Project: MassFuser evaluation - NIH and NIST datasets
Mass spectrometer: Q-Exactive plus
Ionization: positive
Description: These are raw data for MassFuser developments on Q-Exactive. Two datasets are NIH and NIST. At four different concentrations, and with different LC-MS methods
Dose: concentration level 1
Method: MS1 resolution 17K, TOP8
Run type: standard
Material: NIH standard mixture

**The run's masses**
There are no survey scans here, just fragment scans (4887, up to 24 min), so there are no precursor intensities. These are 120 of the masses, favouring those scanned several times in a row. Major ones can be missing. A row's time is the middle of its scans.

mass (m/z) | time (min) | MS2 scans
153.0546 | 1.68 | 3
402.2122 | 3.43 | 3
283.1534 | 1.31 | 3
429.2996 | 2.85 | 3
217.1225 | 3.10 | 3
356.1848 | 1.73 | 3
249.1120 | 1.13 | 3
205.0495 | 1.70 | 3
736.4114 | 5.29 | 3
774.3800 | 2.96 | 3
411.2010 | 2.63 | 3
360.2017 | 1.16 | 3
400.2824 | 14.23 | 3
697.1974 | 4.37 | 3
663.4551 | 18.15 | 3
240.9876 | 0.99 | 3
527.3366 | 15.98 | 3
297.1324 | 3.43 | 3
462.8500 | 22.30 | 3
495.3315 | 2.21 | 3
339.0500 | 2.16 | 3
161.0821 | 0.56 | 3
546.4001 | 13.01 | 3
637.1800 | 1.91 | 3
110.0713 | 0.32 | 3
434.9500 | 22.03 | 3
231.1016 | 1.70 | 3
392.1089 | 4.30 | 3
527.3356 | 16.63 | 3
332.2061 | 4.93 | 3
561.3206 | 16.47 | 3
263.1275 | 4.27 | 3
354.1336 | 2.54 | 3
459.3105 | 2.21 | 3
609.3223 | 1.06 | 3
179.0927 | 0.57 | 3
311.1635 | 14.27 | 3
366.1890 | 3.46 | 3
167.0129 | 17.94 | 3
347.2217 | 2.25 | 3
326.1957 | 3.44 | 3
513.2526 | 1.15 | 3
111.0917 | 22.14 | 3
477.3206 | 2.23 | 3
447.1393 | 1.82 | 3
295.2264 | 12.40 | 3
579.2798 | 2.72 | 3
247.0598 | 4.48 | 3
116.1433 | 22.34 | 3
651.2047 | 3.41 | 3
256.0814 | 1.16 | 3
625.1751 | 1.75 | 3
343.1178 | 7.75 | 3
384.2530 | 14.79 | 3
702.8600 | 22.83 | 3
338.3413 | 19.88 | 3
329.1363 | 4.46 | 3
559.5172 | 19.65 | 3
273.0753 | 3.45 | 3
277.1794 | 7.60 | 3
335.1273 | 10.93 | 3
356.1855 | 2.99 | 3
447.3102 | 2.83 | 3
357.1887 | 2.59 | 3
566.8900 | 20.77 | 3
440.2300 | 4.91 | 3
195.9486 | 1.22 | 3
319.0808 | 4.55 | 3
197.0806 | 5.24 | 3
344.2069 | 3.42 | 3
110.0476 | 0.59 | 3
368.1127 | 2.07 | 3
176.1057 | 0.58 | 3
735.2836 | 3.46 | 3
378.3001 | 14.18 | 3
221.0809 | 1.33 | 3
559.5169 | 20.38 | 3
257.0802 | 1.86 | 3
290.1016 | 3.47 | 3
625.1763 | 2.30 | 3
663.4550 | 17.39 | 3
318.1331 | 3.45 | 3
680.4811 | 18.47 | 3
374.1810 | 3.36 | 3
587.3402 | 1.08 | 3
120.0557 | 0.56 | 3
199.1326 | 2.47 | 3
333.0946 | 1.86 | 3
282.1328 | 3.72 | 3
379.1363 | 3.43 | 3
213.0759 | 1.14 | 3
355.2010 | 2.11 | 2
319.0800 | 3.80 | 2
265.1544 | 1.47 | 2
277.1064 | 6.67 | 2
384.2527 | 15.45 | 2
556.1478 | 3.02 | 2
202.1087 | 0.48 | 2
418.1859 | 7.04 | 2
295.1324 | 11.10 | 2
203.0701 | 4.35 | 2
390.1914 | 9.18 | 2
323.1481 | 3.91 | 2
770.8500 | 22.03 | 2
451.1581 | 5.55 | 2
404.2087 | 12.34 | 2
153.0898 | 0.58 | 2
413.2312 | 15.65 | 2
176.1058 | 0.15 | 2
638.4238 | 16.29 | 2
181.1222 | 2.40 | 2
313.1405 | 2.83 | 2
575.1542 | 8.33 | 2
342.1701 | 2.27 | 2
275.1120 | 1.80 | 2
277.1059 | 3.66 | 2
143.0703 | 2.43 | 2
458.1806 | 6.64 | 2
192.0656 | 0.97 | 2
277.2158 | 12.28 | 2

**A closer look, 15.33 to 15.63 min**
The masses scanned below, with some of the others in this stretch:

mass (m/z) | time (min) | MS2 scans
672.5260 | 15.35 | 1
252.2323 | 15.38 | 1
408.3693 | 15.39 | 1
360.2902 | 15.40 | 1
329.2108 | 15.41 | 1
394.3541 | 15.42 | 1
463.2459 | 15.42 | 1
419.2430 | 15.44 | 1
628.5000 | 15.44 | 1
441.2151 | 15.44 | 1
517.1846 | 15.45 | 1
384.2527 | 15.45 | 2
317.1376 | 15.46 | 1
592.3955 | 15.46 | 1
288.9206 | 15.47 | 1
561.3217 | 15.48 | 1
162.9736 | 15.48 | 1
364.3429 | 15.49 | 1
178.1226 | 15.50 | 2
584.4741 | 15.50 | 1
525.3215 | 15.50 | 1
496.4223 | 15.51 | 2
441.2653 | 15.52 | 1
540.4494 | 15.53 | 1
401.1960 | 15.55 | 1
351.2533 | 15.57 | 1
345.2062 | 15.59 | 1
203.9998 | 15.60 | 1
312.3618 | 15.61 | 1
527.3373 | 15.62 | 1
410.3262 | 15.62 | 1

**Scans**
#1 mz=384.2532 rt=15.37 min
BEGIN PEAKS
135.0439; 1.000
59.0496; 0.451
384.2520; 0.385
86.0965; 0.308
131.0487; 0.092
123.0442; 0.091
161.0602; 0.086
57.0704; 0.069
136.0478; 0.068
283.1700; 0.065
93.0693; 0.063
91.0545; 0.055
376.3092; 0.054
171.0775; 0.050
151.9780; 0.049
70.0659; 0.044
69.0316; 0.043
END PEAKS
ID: Formula C24H33NO3, ion [M+H]+. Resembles guineensine (CC(C)CNC(=O)C=CC=CCCCCCCC=Cc1ccc2c(c1)OCO2) but not peak for peak; possibly an isomer. Branching and double-bond position are not determined by this spectrum.
Peak assignments: 57.0704 = C4H9+; 86.0965 = C5H12N+; 123.0442 = C7H7O2+; 131.0487 = C9H7O+; 135.0439 = C8H7O2+; 161.0602 = C10H9O2+; 283.1700 = C19H23O2+; 384.2520 = C24H34NO3+ precursor

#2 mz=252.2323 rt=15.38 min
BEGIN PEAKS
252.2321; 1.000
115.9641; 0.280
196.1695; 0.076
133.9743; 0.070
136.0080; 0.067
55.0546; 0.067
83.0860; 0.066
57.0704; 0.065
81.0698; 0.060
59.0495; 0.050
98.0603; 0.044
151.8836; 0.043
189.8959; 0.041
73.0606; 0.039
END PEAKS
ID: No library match. No confident formula. Precursor loses C4H8 to 196.1695. Fragments with one fitting formula: 98.0603 C5H8NO+, 83.0860 C6H11+, 81.0698 C6H9+, 59.0495 C3H7O+, 57.0704 C4H9+, 55.0546 C4H7+.

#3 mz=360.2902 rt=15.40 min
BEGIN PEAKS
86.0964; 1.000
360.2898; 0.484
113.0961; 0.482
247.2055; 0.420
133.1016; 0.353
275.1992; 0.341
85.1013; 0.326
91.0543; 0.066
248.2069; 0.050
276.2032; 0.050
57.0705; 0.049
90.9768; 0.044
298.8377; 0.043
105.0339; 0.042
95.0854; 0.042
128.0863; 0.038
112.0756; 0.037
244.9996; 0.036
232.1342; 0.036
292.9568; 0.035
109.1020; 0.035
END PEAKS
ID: Ion formula probably C23H38NO2+. Estimated probability 0.83.
Peak assignments: 57.0705 = C4H9+; 85.1013 = C6H13+; 86.0964 = C5H12N+; 91.0543 = C7H7+; 95.0854 = C7H11+; 105.0339 = C7H5O+; 113.0961 = C7H13O+; 133.1016 = C10H13+; 247.2055 = C17H27O+; 275.1992 = C18H27O2+; 360.2898 = C23H38NO2+ precursor

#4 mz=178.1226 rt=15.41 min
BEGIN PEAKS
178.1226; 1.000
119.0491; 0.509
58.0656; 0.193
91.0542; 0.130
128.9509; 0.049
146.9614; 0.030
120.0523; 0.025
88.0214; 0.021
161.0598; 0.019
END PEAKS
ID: The ion is C11H16NO+. Estimated probability 1.00. Class: Benzene and substituted derivatives.
Ranked candidates for C11H16NO [M]+: 0.34 (3-formylphenyl)methyl-trimethylazanium, C[N+](C)(C)Cc1cccc(C=O)c1; 0.27 (2-formylphenyl)methyl-trimethylazanium, C[N+](C)(C)Cc1ccccc1C=O; 0.16 trimethyl(phenacyl)azanium, C[N+](C)(C)CC(=O)c1ccccc1; 0.04 (4-formylphenyl)methyl-trimethylazanium, C[N+](C)(C)Cc1ccc(C=O)cc1; 0.19 something else
Peak assignments: 58.0656 = C3H8N+; 91.0542 = C7H7+; 119.0491 = C8H7O+; 178.1226 = C11H16NO+ precursor

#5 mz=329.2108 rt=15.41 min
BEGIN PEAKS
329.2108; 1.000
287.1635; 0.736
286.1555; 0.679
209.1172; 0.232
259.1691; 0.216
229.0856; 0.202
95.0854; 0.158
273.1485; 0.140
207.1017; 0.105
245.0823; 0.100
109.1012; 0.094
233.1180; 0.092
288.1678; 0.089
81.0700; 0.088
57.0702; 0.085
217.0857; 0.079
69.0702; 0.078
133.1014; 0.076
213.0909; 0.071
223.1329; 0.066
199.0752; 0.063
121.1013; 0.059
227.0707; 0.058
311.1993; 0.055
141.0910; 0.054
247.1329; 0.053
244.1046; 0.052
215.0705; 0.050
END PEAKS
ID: The ion is C21H29O3+. Estimated probability 0.99.
Peak assignments: 57.0702 = C4H9+; 69.0702 = C5H9+; 81.0700 = C6H9+; 95.0854 = C7H11+; 109.1012 = C8H13+; 121.1013 = C9H13+; 133.1014 = C10H13+; 141.0910 = C8H13O2+; 199.0752 = C13H11O2+; 207.1017 = C12H15O3+; 209.1172 = C12H17O3+; 213.0909 = C14H13O2+; 215.0705 = C13H11O3+; 217.0857 = C13H13O3+; 223.1329 = C13H19O3+; 229.0856 = C14H13O3+; 233.1180 = C14H17O3+; 247.1329 = C15H19O3+; 259.1691 = C17H23O2+; 273.1485 = C17H21O3+; 286.1555 = C18H22O3+•; 287.1635 = C18H23O3+; 311.1993 = C21H27O2+; 329.2108 = C21H29O3+ precursor

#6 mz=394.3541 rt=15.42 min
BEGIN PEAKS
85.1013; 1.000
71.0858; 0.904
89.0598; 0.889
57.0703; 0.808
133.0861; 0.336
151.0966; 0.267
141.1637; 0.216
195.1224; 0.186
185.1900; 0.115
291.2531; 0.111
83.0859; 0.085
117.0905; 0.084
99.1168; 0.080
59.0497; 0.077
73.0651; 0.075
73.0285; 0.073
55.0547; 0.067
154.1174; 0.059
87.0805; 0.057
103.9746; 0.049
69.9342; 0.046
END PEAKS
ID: Likely formula C21H44O5 ([M+NH4]+, ion C21H48NO5+). Estimated probability 0.93. Class: Organooxygen compounds.
Peak assignments: 55.0547 = C4H7+; 57.0703 = C4H9+; 59.0497 = C3H7O+; 71.0858 = C5H11+; 73.0285 = C3H5O2+; 73.0651 = C4H9O+; 83.0859 = C6H11+; 85.1013 = C6H13+; 87.0805 = C5H11O+; 99.1168 = C7H15+; 117.0905 = C6H13O2+; 141.1637 = C10H21+; 151.0966 = C6H15O4+; 185.1900 = C12H25O+; 195.1224 = C8H19O5+; 291.2531 = C16H35O4+

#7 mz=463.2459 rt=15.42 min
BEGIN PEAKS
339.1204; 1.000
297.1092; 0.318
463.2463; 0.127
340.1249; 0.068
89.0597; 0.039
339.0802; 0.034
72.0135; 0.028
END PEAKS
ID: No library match. Formula candidates: C22H40O8P+ 0.52. The first would be C22H39O8P as [M+H]+. Assuming C22H40O8P+: assigned product ions: 339.1204 C13H24O8P+, 297.1092 C11H22O7P+.

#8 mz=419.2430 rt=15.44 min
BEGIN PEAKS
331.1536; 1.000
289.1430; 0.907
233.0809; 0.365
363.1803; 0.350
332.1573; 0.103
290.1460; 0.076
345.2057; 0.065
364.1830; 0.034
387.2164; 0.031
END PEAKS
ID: Likely formula C24H34O6 ([M+H]+, ion C24H35O6+). Estimated probability 0.92. Class: Benzopyrans.
Peak assignments: 233.0809 = C13H13O4+; 289.1430 = C17H21O4+; 331.1536 = C19H23O5+; 345.2057 = C21H29O4+; 363.1803 = C20H27O6+

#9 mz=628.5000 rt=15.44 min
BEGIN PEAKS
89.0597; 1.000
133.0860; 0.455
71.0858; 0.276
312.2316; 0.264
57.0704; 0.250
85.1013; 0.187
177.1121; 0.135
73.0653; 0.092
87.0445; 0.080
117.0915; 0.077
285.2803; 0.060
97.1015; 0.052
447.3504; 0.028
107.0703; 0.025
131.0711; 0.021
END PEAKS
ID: The ion is C32H70NO10+. Estimated probability 0.99. Class: Organooxygen compounds.
Peak assignments: 57.0704 = C4H9+; 71.0858 = C5H11+; 73.0653 = C4H9O+; 85.1013 = C6H13+; 87.0445 = C4H7O2+; 89.0597 = C4H9O2+; 97.1015 = C7H13+; 117.0915 = C6H13O2+; 133.0860 = C6H13O3+; 177.1121 = C8H17O4+; 285.2803 = C18H37O2+; 312.2316 = C21H30NO+

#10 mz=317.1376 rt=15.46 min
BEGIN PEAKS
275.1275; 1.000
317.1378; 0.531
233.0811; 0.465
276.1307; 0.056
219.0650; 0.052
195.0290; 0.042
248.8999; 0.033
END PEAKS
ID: Likely formula C18H20O5 ([M+H]+, ion C18H21O5+). Estimated probability 0.93.
Peak assignments: 195.0290 = C9H7O5+; 219.0650 = C12H11O4+; 233.0811 = C13H13O4+; 275.1275 = C16H19O4+; 317.1378 = C18H21O5+ precursor

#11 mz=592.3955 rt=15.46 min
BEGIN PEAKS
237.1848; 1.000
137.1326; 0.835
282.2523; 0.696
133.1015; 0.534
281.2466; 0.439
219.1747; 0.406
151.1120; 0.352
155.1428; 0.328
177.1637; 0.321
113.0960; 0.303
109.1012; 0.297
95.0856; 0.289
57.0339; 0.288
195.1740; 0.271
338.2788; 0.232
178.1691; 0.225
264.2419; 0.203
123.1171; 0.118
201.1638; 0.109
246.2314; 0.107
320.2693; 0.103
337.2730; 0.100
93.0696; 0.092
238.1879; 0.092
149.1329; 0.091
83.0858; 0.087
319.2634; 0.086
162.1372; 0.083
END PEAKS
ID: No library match. No confident formula. Fragments with one fitting formula: 151.1120 C10H15O+, 149.1329 C11H17+, 137.1326 C10H17+, 133.1015 C10H13+, 123.1171 C9H15+, 109.1012 C8H13+, 95.0856 C7H11+, 93.0696 C7H9+, 83.0858 C6H11+, 57.0339 C3H5O+.

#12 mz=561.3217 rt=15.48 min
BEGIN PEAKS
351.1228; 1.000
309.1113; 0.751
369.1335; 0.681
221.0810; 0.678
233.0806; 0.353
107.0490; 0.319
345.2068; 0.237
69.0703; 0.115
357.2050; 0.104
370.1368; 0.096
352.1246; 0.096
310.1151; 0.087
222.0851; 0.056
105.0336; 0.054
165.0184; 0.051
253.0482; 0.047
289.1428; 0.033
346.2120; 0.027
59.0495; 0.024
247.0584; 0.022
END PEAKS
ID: Likely formula C35H44O6 ([M+H]+, ion C35H45O6+). Estimated probability 0.99.
Ranked candidates for C35H44O6 [M+H]+: 0.29 Brasiliensophyllic acid b, C=C(C)C1CC(CC2(CC=C(C)C)C(=O)C3=C(OC(C)C(C)C3=O)C(C(CC(=O)O)c3ccccc3)=C2O)C1(C)C; 0.22 C=C(C)C(CC=C(C)C)CC1(CC=C(C)C)C(=O)C(C(CC(=O)O)c2ccccc2)=C(O)C2=C1OC(C)C(C)C2=O; 0.49 something else
Peak assignments: 69.0703 = C5H9+; 105.0336 = C7H5O+; 107.0490 = C7H7O+; 165.0184 = C8H5O4+; 221.0810 = C12H13O4+; 233.0806 = C13H13O4+; 253.0482 = C15H9O4+; 309.1113 = C19H17O4+; 345.2068 = C21H29O4+; 351.1228 = C21H19O5+; 357.2050 = C22H29O4+; 369.1335 = C21H21O6+

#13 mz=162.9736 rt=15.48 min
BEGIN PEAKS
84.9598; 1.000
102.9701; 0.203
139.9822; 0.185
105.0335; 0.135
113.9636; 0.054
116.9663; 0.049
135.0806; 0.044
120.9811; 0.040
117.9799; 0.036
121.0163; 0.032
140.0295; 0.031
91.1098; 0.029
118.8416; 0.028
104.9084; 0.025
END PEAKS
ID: Reads as inorganic or metal-containing ion. Estimated probability 0.80.

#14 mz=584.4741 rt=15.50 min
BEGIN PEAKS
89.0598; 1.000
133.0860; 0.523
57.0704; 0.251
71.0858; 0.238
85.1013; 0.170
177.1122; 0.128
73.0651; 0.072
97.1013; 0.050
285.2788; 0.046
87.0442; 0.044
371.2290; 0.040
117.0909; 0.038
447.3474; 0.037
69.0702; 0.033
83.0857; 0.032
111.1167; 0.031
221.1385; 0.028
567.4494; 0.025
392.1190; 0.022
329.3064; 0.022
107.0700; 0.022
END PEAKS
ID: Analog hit: Polidocanol | CCCCCCCCCCCCOCCOCCOCCOCCOCCOCCOCCOCCOCCO | [M+NH4]+ | delta -15.9949 | -O. 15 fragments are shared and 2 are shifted. Formula C30H62O9, [M+NH4]+. Probably one oxygen fewer (a deoxy form); the site is not known. The link is tentative.
Peak assignments: 57.0704 = C4H9+; 69.0702 = C5H9+; 71.0858 = C5H11+; 73.0651 = C4H9O+; 83.0857 = C6H11+; 85.1013 = C6H13+; 87.0442 = C4H7O2+; 89.0598 = C4H9O2+; 97.1013 = C7H13+; 107.0700 = C4H11O3+; 111.1167 = C8H15+; 117.0909 = C6H13O2+; 133.0860 = C6H13O3+; 177.1122 = C8H17O4+; 221.1385 = C10H21O5+; 285.2788 = C18H37O2+; 567.4494 = C30H63O9+

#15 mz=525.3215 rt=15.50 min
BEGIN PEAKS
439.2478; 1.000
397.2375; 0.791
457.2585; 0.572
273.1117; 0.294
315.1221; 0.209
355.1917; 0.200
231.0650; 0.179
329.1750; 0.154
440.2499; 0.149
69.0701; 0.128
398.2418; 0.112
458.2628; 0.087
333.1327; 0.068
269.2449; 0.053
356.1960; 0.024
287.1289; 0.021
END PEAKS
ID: Likely formula C32H44O6 ([M+H]+, ion C32H45O6+). Estimated probability 0.98.
Peak assignments: 69.0701 = C5H9+; 231.0650 = C13H11O4+; 273.1117 = C16H17O4+; 315.1221 = C18H19O5+; 329.1750 = C20H25O4+; 333.1327 = C18H21O6+; 355.1917 = C22H27O4+; 397.2375 = C25H33O4+; 439.2478 = C27H35O5+; 457.2585 = C27H37O6+

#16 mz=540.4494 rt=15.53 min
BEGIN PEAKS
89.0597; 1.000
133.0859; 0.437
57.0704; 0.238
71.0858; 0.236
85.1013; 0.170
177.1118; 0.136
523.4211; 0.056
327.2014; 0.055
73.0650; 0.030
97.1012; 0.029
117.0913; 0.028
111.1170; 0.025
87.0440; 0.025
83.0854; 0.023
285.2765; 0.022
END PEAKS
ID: Likely formula C28H58O8 ([M+NH4]+, ion C28H62NO8+). Estimated probability 0.98. Class: Organooxygen compounds.
Ranked candidates for C28H58O8 [M+NH4]+: 0.48 CCCCCCCCCCCCCCOCCOCCOCCOCCOCCOCCOCCO; 0.52 something else
Peak assignments: 57.0704 = C4H9+; 71.0858 = C5H11+; 85.1013 = C6H13+; 327.2014 = C14H31O8+; 523.4211 = C28H59O8+

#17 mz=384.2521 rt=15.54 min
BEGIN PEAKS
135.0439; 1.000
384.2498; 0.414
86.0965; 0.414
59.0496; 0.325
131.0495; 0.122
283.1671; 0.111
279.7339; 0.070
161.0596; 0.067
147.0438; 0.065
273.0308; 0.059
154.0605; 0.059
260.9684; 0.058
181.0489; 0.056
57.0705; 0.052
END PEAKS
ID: Formula C24H33NO3, ion [M+H]+. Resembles guineensine (CC(C)CNC(=O)C=CC=CCCCCCCC=Cc1ccc2c(c1)OCO2) but not peak for peak; possibly an isomer. Branching and double-bond position are not determined by this spectrum. Compound class: Organoheterocyclic compounds > Benzodioxoles.
Peak assignments: 57.0705 = C4H9+; 86.0965 = C5H12N+; 131.0495 = C9H7O+; 135.0439 = C8H7O2+; 161.0596 = C10H9O2+; 384.2498 = C24H34NO3+ precursor

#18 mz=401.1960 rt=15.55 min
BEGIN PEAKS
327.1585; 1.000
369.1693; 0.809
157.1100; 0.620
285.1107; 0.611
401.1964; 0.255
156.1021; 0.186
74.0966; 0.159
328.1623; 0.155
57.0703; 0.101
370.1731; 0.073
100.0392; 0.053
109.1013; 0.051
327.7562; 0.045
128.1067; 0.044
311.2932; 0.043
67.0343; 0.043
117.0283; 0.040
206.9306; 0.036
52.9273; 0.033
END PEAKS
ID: Ion formula probably C23H29O6+. Estimated probability 0.76.
Peak assignments: 57.0703 = C4H9+; 109.1013 = C8H13+; 285.1107 = C17H17O4+; 327.1585 = C20H23O4+; 369.1693 = C22H25O5+; 401.1964 = C23H29O6+ precursor

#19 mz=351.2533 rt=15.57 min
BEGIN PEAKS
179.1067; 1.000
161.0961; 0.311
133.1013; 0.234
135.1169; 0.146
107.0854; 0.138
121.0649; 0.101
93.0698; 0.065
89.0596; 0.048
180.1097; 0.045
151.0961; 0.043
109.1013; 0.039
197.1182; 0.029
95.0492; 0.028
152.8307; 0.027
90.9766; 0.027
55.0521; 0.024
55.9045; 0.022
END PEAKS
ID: Likely formula C21H34O4 ([M+H]+, ion C21H35O4+). Estimated probability 0.92.
Ranked candidates for C21H34O4 [M+H]+: 0.15 CCCCCCCCCC(=O)OC1CC(C)(C)C2=CC(=O)OC2(C)C1 (in silico); 0.12 CC(C)CC(C)(C(=O)OC1(C)CC2CC(C1)C1C(=O)OCC21)C(C)C; 0.73 something else
Peak assignments: 93.0698 = C7H9+; 107.0854 = C8H11+; 121.0649 = C8H9O+; 133.1013 = C10H13+; 135.1169 = C10H15+; 151.0961 = C6H15O4+; 161.0961 = C11H13O+; 179.1067 = C11H15O2+

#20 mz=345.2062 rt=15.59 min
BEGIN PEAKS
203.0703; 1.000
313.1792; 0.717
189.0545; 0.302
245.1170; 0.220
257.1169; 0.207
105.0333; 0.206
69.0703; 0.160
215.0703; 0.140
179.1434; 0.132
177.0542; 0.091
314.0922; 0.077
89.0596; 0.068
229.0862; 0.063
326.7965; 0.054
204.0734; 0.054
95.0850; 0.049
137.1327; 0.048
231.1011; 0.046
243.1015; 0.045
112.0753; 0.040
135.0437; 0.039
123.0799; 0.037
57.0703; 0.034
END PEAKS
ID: Likely formula C21H28O4 ([M+H]+, ion C21H29O4+). Estimated probability 0.99.
Peak assignments: 69.0703 = C5H9+; 95.0850 = C7H11+; 105.0333 = C7H5O+; 137.1327 = C10H17+; 177.0542 = C10H9O3+; 179.1434 = C12H19O+; 189.0545 = C11H9O3+; 203.0703 = C12H11O3+; 215.0703 = C13H11O3+; 229.0862 = C14H13O3+; 231.1011 = C14H15O3+; 243.1015 = C15H15O3+; 245.1170 = C15H17O3+; 257.1169 = C16H17O3+; 313.1792 = C20H25O3+

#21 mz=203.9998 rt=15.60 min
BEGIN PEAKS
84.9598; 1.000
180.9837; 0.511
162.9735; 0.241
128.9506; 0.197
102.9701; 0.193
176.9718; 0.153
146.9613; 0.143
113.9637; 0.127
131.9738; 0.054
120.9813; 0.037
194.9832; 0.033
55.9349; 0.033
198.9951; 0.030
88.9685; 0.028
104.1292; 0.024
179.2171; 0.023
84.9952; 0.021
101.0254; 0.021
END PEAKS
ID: Reads as inorganic or metal-containing ion. Estimated probability 0.80.

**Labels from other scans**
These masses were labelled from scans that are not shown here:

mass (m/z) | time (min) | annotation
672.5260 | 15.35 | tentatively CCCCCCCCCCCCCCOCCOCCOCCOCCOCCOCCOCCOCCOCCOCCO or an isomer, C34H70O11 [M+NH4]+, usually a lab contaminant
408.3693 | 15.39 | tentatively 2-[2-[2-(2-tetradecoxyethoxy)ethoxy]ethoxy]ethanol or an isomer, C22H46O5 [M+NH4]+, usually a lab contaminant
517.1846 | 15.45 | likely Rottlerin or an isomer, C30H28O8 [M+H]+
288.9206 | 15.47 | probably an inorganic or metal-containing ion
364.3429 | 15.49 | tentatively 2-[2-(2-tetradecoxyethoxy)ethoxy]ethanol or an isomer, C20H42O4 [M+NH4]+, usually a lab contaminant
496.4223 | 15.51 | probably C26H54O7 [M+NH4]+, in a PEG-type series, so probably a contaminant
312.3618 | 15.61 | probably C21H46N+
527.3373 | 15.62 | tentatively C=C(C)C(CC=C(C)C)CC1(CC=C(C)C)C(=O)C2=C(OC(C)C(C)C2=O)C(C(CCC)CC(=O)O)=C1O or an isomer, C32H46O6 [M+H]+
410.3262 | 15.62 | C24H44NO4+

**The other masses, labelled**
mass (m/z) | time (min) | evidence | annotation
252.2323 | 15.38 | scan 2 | not assigned
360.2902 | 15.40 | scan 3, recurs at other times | tentatively C23H38NO2+ (perhaps background, or a peak's tail)
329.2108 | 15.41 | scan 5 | C21H29O3+
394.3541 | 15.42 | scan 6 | probably C21H44O5 [M+NH4]+
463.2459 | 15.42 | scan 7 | not assigned
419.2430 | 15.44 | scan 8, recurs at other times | probably C24H34O6 [M+H]+ (perhaps background, or a peak's tail)
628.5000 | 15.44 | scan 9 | C32H70NO10+
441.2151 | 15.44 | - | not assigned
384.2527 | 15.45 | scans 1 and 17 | tentatively guineensine or an isomer, C24H33NO3 [M+H]+
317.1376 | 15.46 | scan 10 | probably C18H20O5 [M+H]+
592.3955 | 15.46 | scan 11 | not assigned
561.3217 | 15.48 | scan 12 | probably C35H44O6 [M+H]+
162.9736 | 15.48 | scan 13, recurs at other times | probably an inorganic or metal-containing ion (perhaps background, or a peak's tail)
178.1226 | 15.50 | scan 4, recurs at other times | C11H16NO+ (perhaps background, or a peak's tail)
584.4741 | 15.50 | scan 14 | probably C30H62O9 [M+NH4]+, in a PEG-type series, so probably a contaminant
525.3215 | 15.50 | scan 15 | probably C32H44O6 [M+H]+
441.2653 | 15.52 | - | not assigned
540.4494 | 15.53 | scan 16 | probably C28H58O8 [M+NH4]+
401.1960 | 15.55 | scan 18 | tentatively C23H29O6+
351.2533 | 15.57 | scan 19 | probably C21H34O4 [M+H]+
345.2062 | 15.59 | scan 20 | probably C21H28O4 [M+H]+
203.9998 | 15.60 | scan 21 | probably an inorganic or metal-containing ion